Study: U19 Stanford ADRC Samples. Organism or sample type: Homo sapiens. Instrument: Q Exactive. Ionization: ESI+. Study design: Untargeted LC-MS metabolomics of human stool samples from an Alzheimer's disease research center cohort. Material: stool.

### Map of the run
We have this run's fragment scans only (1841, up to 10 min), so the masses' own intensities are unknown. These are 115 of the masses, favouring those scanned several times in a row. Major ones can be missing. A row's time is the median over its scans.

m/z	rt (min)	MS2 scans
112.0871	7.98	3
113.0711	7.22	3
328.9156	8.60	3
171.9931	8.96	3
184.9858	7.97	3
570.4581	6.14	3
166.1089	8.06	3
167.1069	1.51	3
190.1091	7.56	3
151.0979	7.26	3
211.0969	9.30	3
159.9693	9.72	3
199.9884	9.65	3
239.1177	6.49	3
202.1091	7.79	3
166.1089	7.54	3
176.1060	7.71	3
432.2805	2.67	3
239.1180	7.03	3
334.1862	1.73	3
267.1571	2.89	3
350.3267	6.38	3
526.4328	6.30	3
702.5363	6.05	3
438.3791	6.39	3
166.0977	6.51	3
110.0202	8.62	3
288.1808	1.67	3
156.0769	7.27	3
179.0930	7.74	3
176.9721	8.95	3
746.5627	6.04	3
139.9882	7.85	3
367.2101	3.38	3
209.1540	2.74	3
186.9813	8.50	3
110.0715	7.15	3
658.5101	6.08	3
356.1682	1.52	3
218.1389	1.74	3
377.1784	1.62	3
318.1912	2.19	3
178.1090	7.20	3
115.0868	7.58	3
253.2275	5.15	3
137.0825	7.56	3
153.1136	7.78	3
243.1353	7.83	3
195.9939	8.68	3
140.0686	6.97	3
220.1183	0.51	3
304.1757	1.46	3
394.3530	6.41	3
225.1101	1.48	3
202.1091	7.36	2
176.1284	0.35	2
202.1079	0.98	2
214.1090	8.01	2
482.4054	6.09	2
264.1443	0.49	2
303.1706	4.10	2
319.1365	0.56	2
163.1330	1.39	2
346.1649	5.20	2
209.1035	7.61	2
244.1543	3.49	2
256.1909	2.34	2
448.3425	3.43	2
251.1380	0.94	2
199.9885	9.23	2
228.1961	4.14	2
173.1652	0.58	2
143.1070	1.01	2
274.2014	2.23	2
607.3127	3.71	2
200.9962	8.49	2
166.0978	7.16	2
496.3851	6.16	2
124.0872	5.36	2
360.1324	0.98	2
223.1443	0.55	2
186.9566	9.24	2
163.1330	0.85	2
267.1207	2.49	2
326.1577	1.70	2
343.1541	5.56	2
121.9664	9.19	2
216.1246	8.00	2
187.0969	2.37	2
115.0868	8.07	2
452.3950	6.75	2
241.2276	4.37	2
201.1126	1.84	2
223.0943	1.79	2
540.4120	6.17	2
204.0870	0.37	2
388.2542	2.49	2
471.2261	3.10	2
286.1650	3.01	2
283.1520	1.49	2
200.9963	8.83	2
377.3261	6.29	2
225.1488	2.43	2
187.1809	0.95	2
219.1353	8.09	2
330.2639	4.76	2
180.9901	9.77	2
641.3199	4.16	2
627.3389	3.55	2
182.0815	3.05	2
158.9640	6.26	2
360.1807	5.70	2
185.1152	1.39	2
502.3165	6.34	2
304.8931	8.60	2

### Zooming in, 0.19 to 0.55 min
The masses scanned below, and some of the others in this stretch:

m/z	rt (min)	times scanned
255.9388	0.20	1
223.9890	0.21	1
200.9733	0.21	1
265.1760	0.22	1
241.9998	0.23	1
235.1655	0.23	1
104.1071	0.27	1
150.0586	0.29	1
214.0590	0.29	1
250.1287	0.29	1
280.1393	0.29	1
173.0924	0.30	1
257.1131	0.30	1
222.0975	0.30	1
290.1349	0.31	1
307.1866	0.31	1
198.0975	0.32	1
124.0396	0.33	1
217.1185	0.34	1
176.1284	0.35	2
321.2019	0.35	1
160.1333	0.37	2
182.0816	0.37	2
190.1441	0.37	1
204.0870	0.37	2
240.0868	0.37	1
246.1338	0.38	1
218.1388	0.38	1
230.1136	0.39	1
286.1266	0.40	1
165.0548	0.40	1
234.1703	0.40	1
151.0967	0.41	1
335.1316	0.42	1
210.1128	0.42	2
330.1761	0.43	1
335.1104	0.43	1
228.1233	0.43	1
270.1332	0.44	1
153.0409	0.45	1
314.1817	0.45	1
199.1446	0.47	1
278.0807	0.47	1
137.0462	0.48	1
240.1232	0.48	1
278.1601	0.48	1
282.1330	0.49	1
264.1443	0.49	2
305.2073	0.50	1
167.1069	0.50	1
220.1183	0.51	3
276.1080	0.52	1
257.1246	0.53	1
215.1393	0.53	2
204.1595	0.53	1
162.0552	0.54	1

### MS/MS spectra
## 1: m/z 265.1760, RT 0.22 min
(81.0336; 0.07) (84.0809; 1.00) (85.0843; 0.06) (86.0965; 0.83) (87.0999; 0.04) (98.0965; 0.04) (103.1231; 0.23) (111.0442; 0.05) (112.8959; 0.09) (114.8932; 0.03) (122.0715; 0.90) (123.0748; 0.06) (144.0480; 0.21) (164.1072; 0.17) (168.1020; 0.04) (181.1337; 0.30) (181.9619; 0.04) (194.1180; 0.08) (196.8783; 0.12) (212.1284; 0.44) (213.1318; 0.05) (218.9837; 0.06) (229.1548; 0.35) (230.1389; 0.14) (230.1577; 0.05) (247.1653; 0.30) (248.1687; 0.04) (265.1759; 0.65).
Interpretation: C11H25N2O5+; most likely C11H24N2O5 as [M+H]+. No structure assigned.
Ranked candidates for C11H24N2O5 [M+H]+:
  NCCCCCNCC(=O)C(O)C(O)C(O)CO (in silico), p=0.13
  NCCCCCNC(C=O)C(O)C(O)C(O)CO (in silico), p=0.03
  something else, p=0.84
Assigned peaks:
  m/z 265.1759 precursor
  m/z 247.1653 C11H23N2O4+
  m/z 230.1389 C11H20NO4+
  m/z 229.1548 C11H21N2O3+
  m/z 212.1284 C11H18NO3+
  m/z 194.1180 C11H16NO2+
  m/z 181.1337 C10H17N2O+
  m/z 164.1072 C10H14NO+
  m/z 111.0442 C6H7O2+
  m/z 103.1231 C5H15N2+
  m/z 98.0965 C6H12N+
  m/z 86.0965 C5H12N+
  m/z 84.0809 C5H10N+
  m/z 81.0336 C5H5O+

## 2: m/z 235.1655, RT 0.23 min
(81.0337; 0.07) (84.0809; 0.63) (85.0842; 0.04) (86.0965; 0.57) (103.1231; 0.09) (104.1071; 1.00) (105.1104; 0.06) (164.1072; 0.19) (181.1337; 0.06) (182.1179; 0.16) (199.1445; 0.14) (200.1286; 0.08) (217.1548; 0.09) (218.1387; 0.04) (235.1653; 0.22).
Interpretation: C10H23N2O4+; most likely C10H22N2O4 as [M+H]+. No structure assigned.
Assigned peaks:
  m/z 235.1653 precursor
  m/z 218.1387 C10H20NO4+
  m/z 217.1548 C10H21N2O3+
  m/z 200.1286 C10H18NO3+
  m/z 199.1445 C10H19N2O2+
  m/z 182.1179 C10H16NO2+
  m/z 181.1337 C10H17N2O+
  m/z 164.1072 C10H14NO+
  m/z 104.1071 C5H14NO+
  m/z 103.1231 C5H15N2+
  m/z 86.0965 C5H12N+
  m/z 84.0809 C5H10N+
  m/z 81.0337 C5H5O+

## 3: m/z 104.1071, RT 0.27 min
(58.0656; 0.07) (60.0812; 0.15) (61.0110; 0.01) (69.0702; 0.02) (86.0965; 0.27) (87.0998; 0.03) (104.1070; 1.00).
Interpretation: The ion is C5H14NO+.
Assigned peaks:
  m/z 104.1070 precursor
  m/z 86.0965 C5H12N+
  m/z 69.0702 C5H9+
  m/z 60.0812 C3H10N+
  m/z 58.0656 C3H8N+

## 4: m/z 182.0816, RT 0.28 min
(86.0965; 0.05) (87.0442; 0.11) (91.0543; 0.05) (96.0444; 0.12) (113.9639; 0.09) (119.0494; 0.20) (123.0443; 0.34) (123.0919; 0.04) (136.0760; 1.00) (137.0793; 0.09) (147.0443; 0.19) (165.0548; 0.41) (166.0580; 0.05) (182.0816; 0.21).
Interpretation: [M+H]+, C9H11NO3, OC(=O)C(N)Cc1ccc(O)cc1, Tyrosine [level 2].
Assigned peaks:
  m/z 182.0816 precursor
  m/z 165.0548 C9H9O3+
  m/z 147.0443 C9H7O2+
  m/z 136.0760 C8H10NO+
  m/z 123.0443 C7H7O2+
  m/z 119.0494 C8H7O+
  m/z 91.0543 C7H7+

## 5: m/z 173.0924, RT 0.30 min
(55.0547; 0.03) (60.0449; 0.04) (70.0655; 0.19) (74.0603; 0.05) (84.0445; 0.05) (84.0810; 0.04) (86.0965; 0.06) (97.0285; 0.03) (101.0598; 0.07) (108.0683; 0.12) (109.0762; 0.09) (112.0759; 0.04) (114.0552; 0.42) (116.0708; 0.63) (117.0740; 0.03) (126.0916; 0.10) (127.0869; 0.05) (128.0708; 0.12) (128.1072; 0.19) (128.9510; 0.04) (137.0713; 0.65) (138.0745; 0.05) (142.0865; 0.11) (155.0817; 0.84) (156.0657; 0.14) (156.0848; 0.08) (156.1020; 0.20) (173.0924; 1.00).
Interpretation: C7H13N2O3+; most likely C7H12N2O3 as [M+H]+. No structure assigned.
Ranked candidates for C7H12N2O3 [M+H]+:
  4-(1H-imidazol-5-yl)butane-1,2,3-triol, OCC(O)C(O)Cc1cnc[nH]1, p=0.38
  something else, p=0.62
Assigned peaks:
  m/z 173.0924 precursor
  m/z 156.0657 C7H10NO3+
  m/z 155.0817 C7H11N2O2+
  m/z 137.0713 C7H9N2O+
  m/z 128.0708 C6H10NO2+
  m/z 127.0869 C6H11N2O+
  m/z 116.0708 C5H10NO2+
  m/z 114.0552 C5H8NO2+
  m/z 112.0759 C6H10NO+
  m/z 109.0762 C6H9N2+
  m/z 108.0683 C6H8N2+•
  m/z 101.0598 C5H9O2+
  m/z 97.0285 C5H5O2+
  m/z 86.0965 C5H12N+
  m/z 84.0810 C5H10N+
  m/z 84.0445 C4H6NO+
  m/z 74.0603 C3H8NO+
  m/z 70.0655 C4H8N+
  m/z 60.0449 C2H6NO+

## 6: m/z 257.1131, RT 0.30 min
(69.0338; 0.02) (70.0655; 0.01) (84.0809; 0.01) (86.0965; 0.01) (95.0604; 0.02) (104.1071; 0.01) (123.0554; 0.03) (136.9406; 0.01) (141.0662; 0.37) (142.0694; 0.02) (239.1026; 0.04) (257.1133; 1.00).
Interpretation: C11H17N2O5+; most likely C11H16N2O5 as [M+H]+. No structure assigned.
Ranked candidates for C11H16N2O5 [M+H]+:
  edoxudine, CCc1cn(C2CC(O)C(CO)O2)c(=O)[nH]c1=O, p=0.26
  something else, p=0.74
Assigned peaks:
  m/z 257.1133 precursor
  m/z 239.1026 C11H15N2O4+
  m/z 141.0662 C6H9N2O2+
  m/z 123.0554 C6H7N2O+
  m/z 95.0604 C5H7N2+
  m/z 69.0338 C4H5O+

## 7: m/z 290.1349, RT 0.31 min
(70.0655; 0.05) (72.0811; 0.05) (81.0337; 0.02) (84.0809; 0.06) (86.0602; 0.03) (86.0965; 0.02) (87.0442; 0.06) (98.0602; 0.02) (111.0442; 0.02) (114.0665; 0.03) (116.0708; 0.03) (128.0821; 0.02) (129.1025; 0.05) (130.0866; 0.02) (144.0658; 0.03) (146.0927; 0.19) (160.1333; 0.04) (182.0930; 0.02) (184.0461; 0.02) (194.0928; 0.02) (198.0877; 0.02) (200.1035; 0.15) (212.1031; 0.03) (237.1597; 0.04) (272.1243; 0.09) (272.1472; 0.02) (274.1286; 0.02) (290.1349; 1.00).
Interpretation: The ion is C11H20N3O6+.
Assigned peaks:
  m/z 290.1349 precursor
  m/z 272.1243 C11H18N3O5+
  m/z 212.1031 C9H14N3O3+
  m/z 200.1035 C8H14N3O3+
  m/z 198.0877 C8H12N3O3+
  m/z 194.0928 C9H12N3O2+
  m/z 182.0930 C8H12N3O2+
  m/z 160.1333 C8H18NO2+
  m/z 146.0927 C5H12N3O2+
  m/z 144.0658 C6H10NO3+
  m/z 130.0866 C6H12NO2+
  m/z 129.1025 C6H13N2O+
  m/z 128.0821 C5H10N3O+
  m/z 116.0708 C5H10NO2+
  m/z 114.0665 C4H8N3O+
  m/z 111.0442 C6H7O2+
  m/z 98.0602 C5H8NO+
  m/z 87.0442 C4H7O2+
  m/z 86.0965 C5H12N+
  m/z 86.0602 C4H8NO+
  m/z 84.0809 C5H10N+
  m/z 81.0337 C5H5O+
  m/z 72.0811 C4H10N+
  m/z 70.0655 C4H8N+

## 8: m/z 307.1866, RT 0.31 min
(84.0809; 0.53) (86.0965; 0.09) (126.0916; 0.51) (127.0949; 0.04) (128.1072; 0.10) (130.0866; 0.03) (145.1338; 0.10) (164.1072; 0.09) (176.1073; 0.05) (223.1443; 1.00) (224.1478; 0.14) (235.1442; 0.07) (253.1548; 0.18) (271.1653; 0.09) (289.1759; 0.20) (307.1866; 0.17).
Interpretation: C13H27N2O6+; most likely C13H26N2O6 as [M+H]+. No structure assigned. Likely class: Organooxygen compounds.
Ranked candidates for C13H26N2O6 [M+H]+:
  CC(=O)NCCCCCNCC(=O)C(O)C(O)C(O)CO (in silico), p=0.18
  CC(=O)NCCCCCNCC1(O)OC(CO)C(O)C1O (in silico), p=0.03
  something else, p=0.79
Assigned peaks:
  m/z 307.1866 precursor
  m/z 289.1759 C13H25N2O5+
  m/z 271.1653 C13H23N2O4+
  m/z 253.1548 C13H21N2O3+
  m/z 235.1442 C13H19N2O2+
  m/z 223.1443 C12H19N2O2+
  m/z 176.1073 C11H14NO+
  m/z 164.1072 C10H14NO+
  m/z 145.1338 C7H17N2O+
  m/z 128.1072 C7H14NO+
  m/z 126.0916 C7H12NO+
  m/z 86.0965 C5H12N+
  m/z 84.0809 C5H10N+

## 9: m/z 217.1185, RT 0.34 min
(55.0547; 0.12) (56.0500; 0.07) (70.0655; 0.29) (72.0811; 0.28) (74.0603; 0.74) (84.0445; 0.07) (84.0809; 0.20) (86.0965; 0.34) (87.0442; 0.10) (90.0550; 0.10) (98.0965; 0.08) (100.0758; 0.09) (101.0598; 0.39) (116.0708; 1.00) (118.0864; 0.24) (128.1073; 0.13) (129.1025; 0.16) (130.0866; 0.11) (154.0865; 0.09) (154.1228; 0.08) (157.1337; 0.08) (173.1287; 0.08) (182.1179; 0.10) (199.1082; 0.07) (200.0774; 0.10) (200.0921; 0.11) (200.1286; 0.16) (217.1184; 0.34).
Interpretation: [M+H]+ of C9H16N2O4. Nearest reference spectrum H-thr-pro-oh, CC(O)C(N)C(=O)N1CCCC1C(=O)O; the fit is partial, so an isomer is as likely.
Assigned peaks:
  m/z 217.1184 precursor
  m/z 199.1082 C9H15N2O3+
  m/z 154.0865 C8H12NO2+
  m/z 130.0866 C6H12NO2+
  m/z 129.1025 C6H13N2O+
  m/z 116.0708 C5H10NO2+
  m/z 100.0758 C5H10NO+
  m/z 90.0550 C3H8NO2+
  m/z 86.0965 C5H12N+
  m/z 84.0809 C5H10N+
  m/z 84.0445 C4H6NO+
  m/z 74.0603 C3H8NO+
  m/z 72.0811 C4H10N+
  m/z 70.0655 C4H8N+
  m/z 56.0500 C3H6N+

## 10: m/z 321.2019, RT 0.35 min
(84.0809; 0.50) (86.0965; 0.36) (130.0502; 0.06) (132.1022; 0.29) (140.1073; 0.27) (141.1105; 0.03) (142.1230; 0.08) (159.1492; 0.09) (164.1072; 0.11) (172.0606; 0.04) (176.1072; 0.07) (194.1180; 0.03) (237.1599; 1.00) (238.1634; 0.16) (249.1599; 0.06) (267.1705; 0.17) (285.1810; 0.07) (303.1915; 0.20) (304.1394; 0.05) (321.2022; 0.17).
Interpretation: C14H29N2O6+; most likely C14H28N2O6 as [M+H]+. No structure assigned.
Ranked candidates for C14H28N2O6 [M+H]+:
  CCC(=O)NCCCCCNCC(=O)C(O)C(O)C(O)CO (in silico), p=0.20
  something else, p=0.80
Assigned peaks:
  m/z 321.2022 precursor
  m/z 303.1915 C14H27N2O5+
  m/z 285.1810 C14H25N2O4+
  m/z 267.1705 C14H23N2O3+
  m/z 249.1599 C14H21N2O2+
  m/z 237.1599 C13H21N2O2+
  m/z 176.1072 C11H14NO+
  m/z 164.1072 C10H14NO+
  m/z 159.1492 C8H19N2O+
  m/z 142.1230 C8H16NO+
  m/z 140.1073 C8H14NO+
  m/z 132.1022 C6H14NO2+
  m/z 130.0502 C5H8NO3+
  m/z 86.0965 C5H12N+
  m/z 84.0809 C5H10N+

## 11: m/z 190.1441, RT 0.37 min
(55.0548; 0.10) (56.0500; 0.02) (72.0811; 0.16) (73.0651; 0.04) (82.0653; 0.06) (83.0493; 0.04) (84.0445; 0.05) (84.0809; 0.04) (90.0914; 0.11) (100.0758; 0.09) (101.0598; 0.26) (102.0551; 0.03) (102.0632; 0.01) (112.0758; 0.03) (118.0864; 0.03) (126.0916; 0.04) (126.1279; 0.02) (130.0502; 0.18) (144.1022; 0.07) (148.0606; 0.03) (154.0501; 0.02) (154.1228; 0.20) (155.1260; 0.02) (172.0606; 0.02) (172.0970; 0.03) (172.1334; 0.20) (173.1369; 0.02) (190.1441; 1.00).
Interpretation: C9H20NO3+; most likely C9H19NO3 as [M+H]+. No structure assigned.
Ranked candidates for C9H19NO3 [M+H]+:
  CC(O)C(C)NCCCCC(=O)O (in silico), p=0.08
  5-(4-hydroxybutylamino)pentanoic acid, O=C(O)CCCCNCCCCO, p=0.07
  something else, p=0.85
Assigned peaks:
  m/z 190.1441 precursor
  m/z 172.1334 C9H18NO2+
  m/z 154.1228 C9H16NO+
  m/z 144.1022 C7H14NO2+
  m/z 126.1279 C8H16N+
  m/z 126.0916 C7H12NO+
  m/z 118.0864 C5H12NO2+
  m/z 112.0758 C6H10NO+
  m/z 102.0551 C4H8NO2+
  m/z 101.0598 C5H9O2+
  m/z 100.0758 C5H10NO+
  m/z 90.0914 C4H12NO+
  m/z 84.0809 C5H10N+
  m/z 84.0445 C4H6NO+
  m/z 83.0493 C5H7O+
  m/z 82.0653 C5H8N+
  m/z 73.0651 C4H9O+
  m/z 72.0811 C4H10N+
  m/z 56.0500 C3H6N+
  m/z 55.0548 C4H7+

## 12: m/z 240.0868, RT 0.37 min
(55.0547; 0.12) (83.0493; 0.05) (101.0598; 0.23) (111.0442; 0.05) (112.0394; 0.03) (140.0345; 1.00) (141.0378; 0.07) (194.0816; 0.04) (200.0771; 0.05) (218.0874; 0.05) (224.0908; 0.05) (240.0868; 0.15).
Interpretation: Appears at about the same time as scan 6, and together they fit one molecule, C11H16N2O5, as [M+H]+ there and [M+H-NH3]+ here. So this ion is probably C11H14NO5+.
Assigned peaks:
  m/z 240.0868 precursor
  m/z 194.0816 C10H12NO3+
  m/z 140.0345 C6H6NO3+
  m/z 111.0442 C6H7O2+
  m/z 101.0598 C5H9O2+
  m/z 83.0493 C5H7O+
  m/z 55.0547 C4H7+

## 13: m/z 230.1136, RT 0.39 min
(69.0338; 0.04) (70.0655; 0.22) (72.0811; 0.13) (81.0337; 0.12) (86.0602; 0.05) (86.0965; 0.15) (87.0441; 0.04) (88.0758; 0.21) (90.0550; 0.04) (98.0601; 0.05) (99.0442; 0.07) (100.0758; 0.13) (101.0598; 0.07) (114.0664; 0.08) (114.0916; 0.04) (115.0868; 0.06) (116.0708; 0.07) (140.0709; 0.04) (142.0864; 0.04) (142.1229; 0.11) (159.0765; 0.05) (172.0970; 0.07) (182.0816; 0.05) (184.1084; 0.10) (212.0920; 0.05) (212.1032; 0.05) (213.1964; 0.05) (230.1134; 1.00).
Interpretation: C9H16N3O4+; most likely C9H15N3O4 as [M+H]+. No structure assigned.
Assigned peaks:
  m/z 230.1134 precursor
  m/z 212.1032 C9H14N3O3+
  m/z 184.1084 C8H14N3O2+
  m/z 172.0970 C8H14NO3+
  m/z 159.0765 C6H11N2O3+
  m/z 142.1229 C8H16NO+
  m/z 142.0864 C7H12NO2+
  m/z 140.0709 C7H10NO2+
  m/z 116.0708 C5H10NO2+
  m/z 115.0868 C5H11N2O+
  m/z 114.0916 C6H12NO+
  m/z 114.0664 C4H8N3O+
  m/z 101.0598 C5H9O2+
  m/z 100.0758 C5H10NO+
  m/z 99.0442 C5H7O2+
  m/z 98.0601 C5H8NO+
  m/z 90.0550 C3H8NO2+
  m/z 88.0758 C4H10NO+
  m/z 87.0441 C4H7O2+
  m/z 86.0965 C5H12N+
  m/z 86.0602 C4H8NO+
  m/z 81.0337 C5H5O+
  m/z 72.0811 C4H10N+
  m/z 70.0655 C4H8N+
  m/z 69.0338 C4H5O+

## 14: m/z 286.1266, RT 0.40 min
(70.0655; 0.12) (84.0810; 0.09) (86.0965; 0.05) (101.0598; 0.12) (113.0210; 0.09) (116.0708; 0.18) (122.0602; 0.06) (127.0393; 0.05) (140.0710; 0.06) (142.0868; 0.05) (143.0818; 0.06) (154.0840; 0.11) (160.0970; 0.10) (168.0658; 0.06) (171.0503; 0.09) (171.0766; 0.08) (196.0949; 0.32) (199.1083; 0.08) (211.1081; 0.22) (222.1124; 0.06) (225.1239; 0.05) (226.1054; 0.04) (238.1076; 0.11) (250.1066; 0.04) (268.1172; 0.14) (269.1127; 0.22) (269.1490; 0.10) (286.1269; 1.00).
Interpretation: The ion is C11H21NNaO6+. Another ion of the same compound would help confirm this.
Assigned peaks:
  m/z 286.1269 precursor
  m/z 226.1054 C9H17NNaO4+
  m/z 196.0949 C8H15NNaO3+
  m/z 168.0658 C8H10NO3+
  m/z 160.0970 C7H14NO3+
  m/z 154.0840 C6H13NNaO2+
  m/z 142.0868 C7H12NO2+
  m/z 140.0710 C7H10NO2+
  m/z 127.0393 C6H7O3+
  m/z 122.0602 C7H8NO+
  m/z 116.0708 C5H10NO2+
  m/z 113.0210 C3H6NaO3+
  m/z 101.0598 C5H9O2+
  m/z 86.0965 C5H12N+
  m/z 84.0810 C5H10N+
  m/z 70.0655 C4H8N+

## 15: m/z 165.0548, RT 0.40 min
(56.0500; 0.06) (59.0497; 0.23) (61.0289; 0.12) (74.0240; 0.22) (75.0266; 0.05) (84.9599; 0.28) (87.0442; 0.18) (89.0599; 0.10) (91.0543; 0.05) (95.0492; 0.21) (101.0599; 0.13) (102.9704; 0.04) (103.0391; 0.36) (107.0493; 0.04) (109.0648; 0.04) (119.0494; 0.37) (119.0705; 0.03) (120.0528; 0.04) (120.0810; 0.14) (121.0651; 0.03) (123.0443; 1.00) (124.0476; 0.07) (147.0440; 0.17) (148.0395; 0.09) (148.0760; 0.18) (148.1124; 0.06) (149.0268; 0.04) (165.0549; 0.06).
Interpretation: Elutes with scan 4, and the two masses fit one molecule, C9H11NO3, as [M+H]+ there and [M+H-NH3]+ here. That would make the ion C9H9O3+.
Assigned peaks:
  m/z 165.0549 precursor
  m/z 147.0440 C9H7O2+
  m/z 123.0443 C7H7O2+
  m/z 119.0494 C8H7O+
  m/z 95.0492 C6H7O+
  m/z 91.0543 C7H7+
  m/z 61.0289 C2H5O2+

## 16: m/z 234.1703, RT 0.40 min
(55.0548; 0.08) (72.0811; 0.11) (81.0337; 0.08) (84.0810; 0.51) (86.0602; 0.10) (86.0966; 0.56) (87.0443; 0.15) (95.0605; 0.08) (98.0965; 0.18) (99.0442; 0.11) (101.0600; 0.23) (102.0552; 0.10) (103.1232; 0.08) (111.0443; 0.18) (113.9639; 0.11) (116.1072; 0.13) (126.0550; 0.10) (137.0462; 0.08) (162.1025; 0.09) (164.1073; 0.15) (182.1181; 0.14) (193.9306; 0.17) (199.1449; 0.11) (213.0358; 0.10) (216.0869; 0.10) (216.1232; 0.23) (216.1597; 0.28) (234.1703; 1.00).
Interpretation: The ion is C11H24NO4+.
Assigned peaks:
  m/z 234.1703 precursor
  m/z 216.1597 C11H22NO3+
  m/z 182.1181 C10H16NO2+
  m/z 164.1073 C10H14NO+
  m/z 126.0550 C6H8NO2+
  m/z 116.1072 C6H14NO+
  m/z 111.0443 C6H7O2+
  m/z 102.0552 C4H8NO2+
  m/z 101.0600 C5H9O2+
  m/z 99.0442 C5H7O2+
  m/z 98.0965 C6H12N+
  m/z 87.0443 C4H7O2+
  m/z 86.0966 C5H12N+
  m/z 86.0602 C4H8NO+
  m/z 84.0810 C5H10N+
  m/z 81.0337 C5H5O+
  m/z 72.0811 C4H10N+
  m/z 55.0548 C4H7+

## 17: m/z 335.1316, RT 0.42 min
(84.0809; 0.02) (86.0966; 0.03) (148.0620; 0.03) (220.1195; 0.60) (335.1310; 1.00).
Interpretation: The ion is C12H24NaO9+. Another ion of the same compound would help confirm this.

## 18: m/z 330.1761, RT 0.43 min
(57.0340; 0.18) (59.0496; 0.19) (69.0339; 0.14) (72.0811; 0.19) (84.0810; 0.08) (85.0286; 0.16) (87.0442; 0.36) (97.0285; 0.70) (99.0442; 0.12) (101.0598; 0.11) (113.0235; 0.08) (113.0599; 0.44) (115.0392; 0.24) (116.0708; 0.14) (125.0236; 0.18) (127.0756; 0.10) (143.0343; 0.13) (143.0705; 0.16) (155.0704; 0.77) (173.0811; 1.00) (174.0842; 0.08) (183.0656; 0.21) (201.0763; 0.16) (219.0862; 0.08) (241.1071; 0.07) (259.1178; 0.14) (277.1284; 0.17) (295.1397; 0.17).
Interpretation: C12H28NO9+; most likely C12H24O9 as [M+NH4]+. No structure assigned.
Assigned peaks:
  m/z 295.1397 C12H23O8+
  m/z 277.1284 C12H21O7+
  m/z 259.1178 C12H19O6+
  m/z 241.1071 C12H17O5+
  m/z 219.0862 C9H15O6+
  m/z 201.0763 C9H13O5+
  m/z 183.0656 C9H11O4+
  m/z 173.0811 C8H13O4+
  m/z 155.0704 C8H11O3+
  m/z 143.0705 C7H11O3+
  m/z 143.0343 C6H7O4+
  m/z 127.0756 C7H11O2+
  m/z 125.0236 C6H5O3+
  m/z 115.0392 C5H7O3+
  m/z 113.0599 C6H9O2+
  m/z 113.0235 C5H5O3+
  m/z 101.0598 C5H9O2+
  m/z 99.0442 C5H7O2+
  m/z 97.0285 C5H5O2+
  m/z 87.0442 C4H7O2+
  m/z 85.0286 C4H5O2+
  m/z 69.0339 C4H5O+
  m/z 59.0496 C3H7O+
  m/z 57.0340 C3H5O+

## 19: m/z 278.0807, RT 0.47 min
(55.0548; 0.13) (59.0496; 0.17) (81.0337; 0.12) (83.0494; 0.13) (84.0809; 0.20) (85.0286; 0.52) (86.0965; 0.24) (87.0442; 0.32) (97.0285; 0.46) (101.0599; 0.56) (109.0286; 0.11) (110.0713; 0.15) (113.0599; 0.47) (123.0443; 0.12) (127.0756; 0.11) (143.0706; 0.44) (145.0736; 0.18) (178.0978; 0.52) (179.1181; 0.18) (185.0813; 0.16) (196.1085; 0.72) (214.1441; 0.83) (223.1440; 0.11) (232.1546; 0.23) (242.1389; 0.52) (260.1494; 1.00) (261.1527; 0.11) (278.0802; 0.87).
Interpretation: Low-mass fragments fit 143.0706 C7H11O3+, 127.0756 C7H11O2+, 123.0443 C7H7O2+, 113.0599 C6H9O2+, 110.0713 C5H8N3+, 109.0286 C6H5O2+, 101.0599 C5H9O2+, 97.0285 C5H5O2+, 87.0442 C4H7O2+, 86.0965 C5H12N+, 85.0286 C4H5O2+, 84.0809 C5H10N+, 83.0494 C5H7O+, 81.0337 C5H5O+, 59.0496 C3H7O+, 55.0548 C4H7+. Possible markers: 86.0965 (leucine or isoleucine immonium), 84.0809 (lysine or pipecolate immonium). Formula: undetermined. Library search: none.

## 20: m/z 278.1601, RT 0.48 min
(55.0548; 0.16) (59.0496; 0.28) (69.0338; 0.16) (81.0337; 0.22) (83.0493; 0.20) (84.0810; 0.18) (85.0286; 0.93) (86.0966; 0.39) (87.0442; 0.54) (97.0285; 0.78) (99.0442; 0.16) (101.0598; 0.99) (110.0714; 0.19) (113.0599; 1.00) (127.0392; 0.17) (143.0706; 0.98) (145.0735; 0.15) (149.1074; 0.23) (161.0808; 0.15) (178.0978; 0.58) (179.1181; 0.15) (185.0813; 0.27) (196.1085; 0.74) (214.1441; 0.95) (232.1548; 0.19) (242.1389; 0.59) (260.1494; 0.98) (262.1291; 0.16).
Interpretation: The ion is C12H24NO6+.
Assigned peaks:
  m/z 262.1291 C11H20NO6+
  m/z 260.1494 C12H22NO5+
  m/z 242.1389 C12H20NO4+
  m/z 232.1548 C11H22NO4+
  m/z 214.1441 C11H20NO3+
  m/z 185.0813 C9H13O4+
  m/z 161.0808 C7H13O4+
  m/z 143.0706 C7H11O3+
  m/z 127.0392 C6H7O3+
  m/z 113.0599 C6H9O2+
  m/z 101.0598 C5H9O2+
  m/z 99.0442 C5H7O2+
  m/z 97.0285 C5H5O2+
  m/z 87.0442 C4H7O2+
  m/z 86.0966 C5H12N+
  m/z 85.0286 C4H5O2+
  m/z 84.0810 C5H10N+
  m/z 83.0493 C5H7O+
  m/z 81.0337 C5H5O+
  m/z 69.0338 C4H5O+
  m/z 59.0496 C3H7O+
  m/z 55.0548 C4H7+

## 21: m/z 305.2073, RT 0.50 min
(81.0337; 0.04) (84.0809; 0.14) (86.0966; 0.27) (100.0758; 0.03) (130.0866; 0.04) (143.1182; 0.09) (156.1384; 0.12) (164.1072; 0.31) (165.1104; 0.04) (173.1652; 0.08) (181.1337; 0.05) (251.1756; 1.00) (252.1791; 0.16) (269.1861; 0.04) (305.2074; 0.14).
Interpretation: Formula C14H28N2O5 ([M+H]+), rings plus double bonds: 2. No structure assigned.
Assigned peaks:
  m/z 305.2074 precursor
  m/z 269.1861 C14H25N2O3+
  m/z 251.1756 C14H23N2O2+
  m/z 173.1652 C9H21N2O+
  m/z 164.1072 C10H14NO+
  m/z 156.1384 C9H18NO+
  m/z 143.1182 C7H15N2O+
  m/z 86.0966 C5H12N+
  m/z 84.0809 C5H10N+
  m/z 81.0337 C5H5O+

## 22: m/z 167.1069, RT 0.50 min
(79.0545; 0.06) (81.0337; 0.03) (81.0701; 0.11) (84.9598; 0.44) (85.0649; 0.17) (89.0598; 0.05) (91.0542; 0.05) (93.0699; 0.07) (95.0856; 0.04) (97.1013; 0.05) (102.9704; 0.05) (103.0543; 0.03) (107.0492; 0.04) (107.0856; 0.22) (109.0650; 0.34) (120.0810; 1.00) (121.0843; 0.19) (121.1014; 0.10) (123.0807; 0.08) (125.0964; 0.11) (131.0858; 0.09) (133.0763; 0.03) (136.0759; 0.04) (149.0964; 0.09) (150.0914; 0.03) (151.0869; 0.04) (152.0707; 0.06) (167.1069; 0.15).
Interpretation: Neutral losses: C2H2O to 125.0964, CH2O2 to 121.1014, C2H4O2 to 107.0856. Low-mass fragments fit 149.0964 C10H13O+, 125.0964 C8H13O+, 123.0807 C8H11O+, 121.1014 C9H13+, 120.0810 C8H10N+, 109.0650 C7H9O+, 107.0856 C8H11+, 97.1013 C7H13+, 93.0699 C7H9+, 89.0598 C4H9O2+, 85.0649 C5H9O+, 81.0701 C6H9+, 79.0545 C6H7+. Possible markers: 120.0810 (phenylalanine immonium). Formula: undetermined. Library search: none.

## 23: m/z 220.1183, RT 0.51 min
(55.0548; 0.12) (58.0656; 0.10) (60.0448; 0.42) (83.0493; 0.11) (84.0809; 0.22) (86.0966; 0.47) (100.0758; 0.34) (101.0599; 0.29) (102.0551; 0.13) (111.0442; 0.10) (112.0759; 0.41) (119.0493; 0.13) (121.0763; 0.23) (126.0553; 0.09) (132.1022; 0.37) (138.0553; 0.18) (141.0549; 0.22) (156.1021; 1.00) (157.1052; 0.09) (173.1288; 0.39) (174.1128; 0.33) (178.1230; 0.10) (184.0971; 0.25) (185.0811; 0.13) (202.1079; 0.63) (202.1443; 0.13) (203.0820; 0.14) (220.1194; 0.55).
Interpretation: C9H18NO5+; most likely C9H17NO5 as [M+H]+. No structure assigned.
Assigned peaks:
  m/z 220.1194 precursor
  m/z 202.1079 C9H16NO4+
  m/z 185.0811 C9H13O4+
  m/z 184.0971 C9H14NO3+
  m/z 174.1128 C8H16NO3+
  m/z 156.1021 C8H14NO2+
  m/z 141.0549 C7H9O3+
  m/z 138.0553 C7H8NO2+
  m/z 132.1022 C6H14NO2+
  m/z 126.0553 C6H8NO2+
  m/z 119.0493 C8H7O+
  m/z 112.0759 C6H10NO+
  m/z 111.0442 C6H7O2+
  m/z 102.0551 C4H8NO2+
  m/z 101.0599 C5H9O2+
  m/z 100.0758 C5H10NO+
  m/z 86.0966 C5H12N+
  m/z 84.0809 C5H10N+
  m/z 83.0493 C5H7O+
  m/z 60.0448 C2H6NO+
  m/z 58.0656 C3H8N+
  m/z 55.0548 C4H7+

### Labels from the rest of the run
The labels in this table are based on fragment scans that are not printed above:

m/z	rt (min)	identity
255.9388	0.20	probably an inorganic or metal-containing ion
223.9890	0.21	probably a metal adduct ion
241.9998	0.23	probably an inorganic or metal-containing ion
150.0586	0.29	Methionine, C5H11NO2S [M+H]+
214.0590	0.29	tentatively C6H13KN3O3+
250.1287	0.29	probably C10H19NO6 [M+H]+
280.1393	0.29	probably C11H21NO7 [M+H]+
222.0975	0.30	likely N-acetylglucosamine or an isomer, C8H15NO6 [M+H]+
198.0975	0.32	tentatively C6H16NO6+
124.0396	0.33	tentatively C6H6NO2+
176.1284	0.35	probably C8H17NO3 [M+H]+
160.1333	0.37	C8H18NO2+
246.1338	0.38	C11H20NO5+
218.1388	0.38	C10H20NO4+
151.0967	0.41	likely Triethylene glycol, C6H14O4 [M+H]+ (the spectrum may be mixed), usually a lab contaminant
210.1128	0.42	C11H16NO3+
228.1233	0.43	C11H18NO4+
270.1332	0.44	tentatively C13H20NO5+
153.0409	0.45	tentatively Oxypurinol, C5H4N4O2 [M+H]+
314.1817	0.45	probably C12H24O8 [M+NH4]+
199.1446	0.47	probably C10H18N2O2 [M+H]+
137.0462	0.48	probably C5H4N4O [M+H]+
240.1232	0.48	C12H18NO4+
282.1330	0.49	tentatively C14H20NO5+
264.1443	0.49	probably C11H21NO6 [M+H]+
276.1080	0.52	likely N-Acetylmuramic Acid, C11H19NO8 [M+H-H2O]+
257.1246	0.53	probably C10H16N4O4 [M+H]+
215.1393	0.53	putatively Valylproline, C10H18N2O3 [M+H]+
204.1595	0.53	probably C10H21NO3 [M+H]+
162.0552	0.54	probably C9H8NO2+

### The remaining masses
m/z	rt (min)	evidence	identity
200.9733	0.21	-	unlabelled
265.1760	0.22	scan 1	probably C11H24N2O5 [M+H]+
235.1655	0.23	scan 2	probably C10H22N2O4 [M+H]+
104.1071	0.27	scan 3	C5H14NO+
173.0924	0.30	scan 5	probably C7H12N2O3 [M+H]+
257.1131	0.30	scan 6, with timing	probably [M+NH4]+ of the molecule that gives 240.0868 (C11H13NO5)
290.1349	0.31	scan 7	C11H20N3O6+
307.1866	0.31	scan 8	probably C13H26N2O6 [M+H]+
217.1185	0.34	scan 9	tentatively H-thr-pro-oh or an isomer, C9H16N2O4 [M+H]+
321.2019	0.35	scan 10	probably C14H28N2O6 [M+H]+
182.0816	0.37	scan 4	putatively Tyrosine, C9H11NO3 [M+H]+
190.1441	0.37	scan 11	probably C9H19NO3 [M+H]+
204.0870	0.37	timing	probably [M+H-H2O]+ of the molecule that gives 222.0975 (likely N-acetylglucosamine or an isomer)
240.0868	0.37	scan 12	probably C11H13NO5 [M+H]+
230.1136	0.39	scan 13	probably C9H15N3O4 [M+H]+
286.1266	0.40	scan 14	probably C11H21NNaO6+
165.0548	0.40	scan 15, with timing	probably [M+H-NH3]+ of the molecule that gives 182.0816 (putatively Tyrosine)
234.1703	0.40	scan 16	C11H24NO4+
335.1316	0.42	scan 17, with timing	probably [M+Na]+ of the molecule that gives 330.1761 (C12H24O9)
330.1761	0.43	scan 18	probably C12H24O9 [M+NH4]+
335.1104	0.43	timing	probably [M+K]+ of the molecule that gives 314.1817 (C12H24O8)
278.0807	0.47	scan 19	unlabelled
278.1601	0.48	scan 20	C12H24NO6+
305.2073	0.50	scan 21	probably C14H28N2O5 [M+H]+
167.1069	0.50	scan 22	unlabelled
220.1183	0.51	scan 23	probably C9H17NO5 [M+H]+

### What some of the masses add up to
- At 0.30 min, 2 masses probably come from one molecule, likely N-acetylglucosamine or an isomer (C8H15NO6): 222.0975 [M+H]+ and 204.0870 [M+H-H2O]+.
- At 0.37 min, 2 masses probably come from one molecule, putatively Tyrosine (C9H11NO3): 182.0816 [M+H]+ and 165.0548 [M+H-NH3]+.
- At 0.37 min, 2 masses probably come from one molecule, C11H13NO5: 240.0868 [M+H]+ and 257.1131 [M+NH4]+.
- At 0.43 min, 2 masses probably come from one molecule, C12H24O9: 330.1761 [M+NH4]+ and 335.1316 [M+Na]+.
- At 0.45 min, 2 masses probably come from one molecule, C12H24O8: 314.1817 [M+NH4]+ and 335.1104 [M+K]+.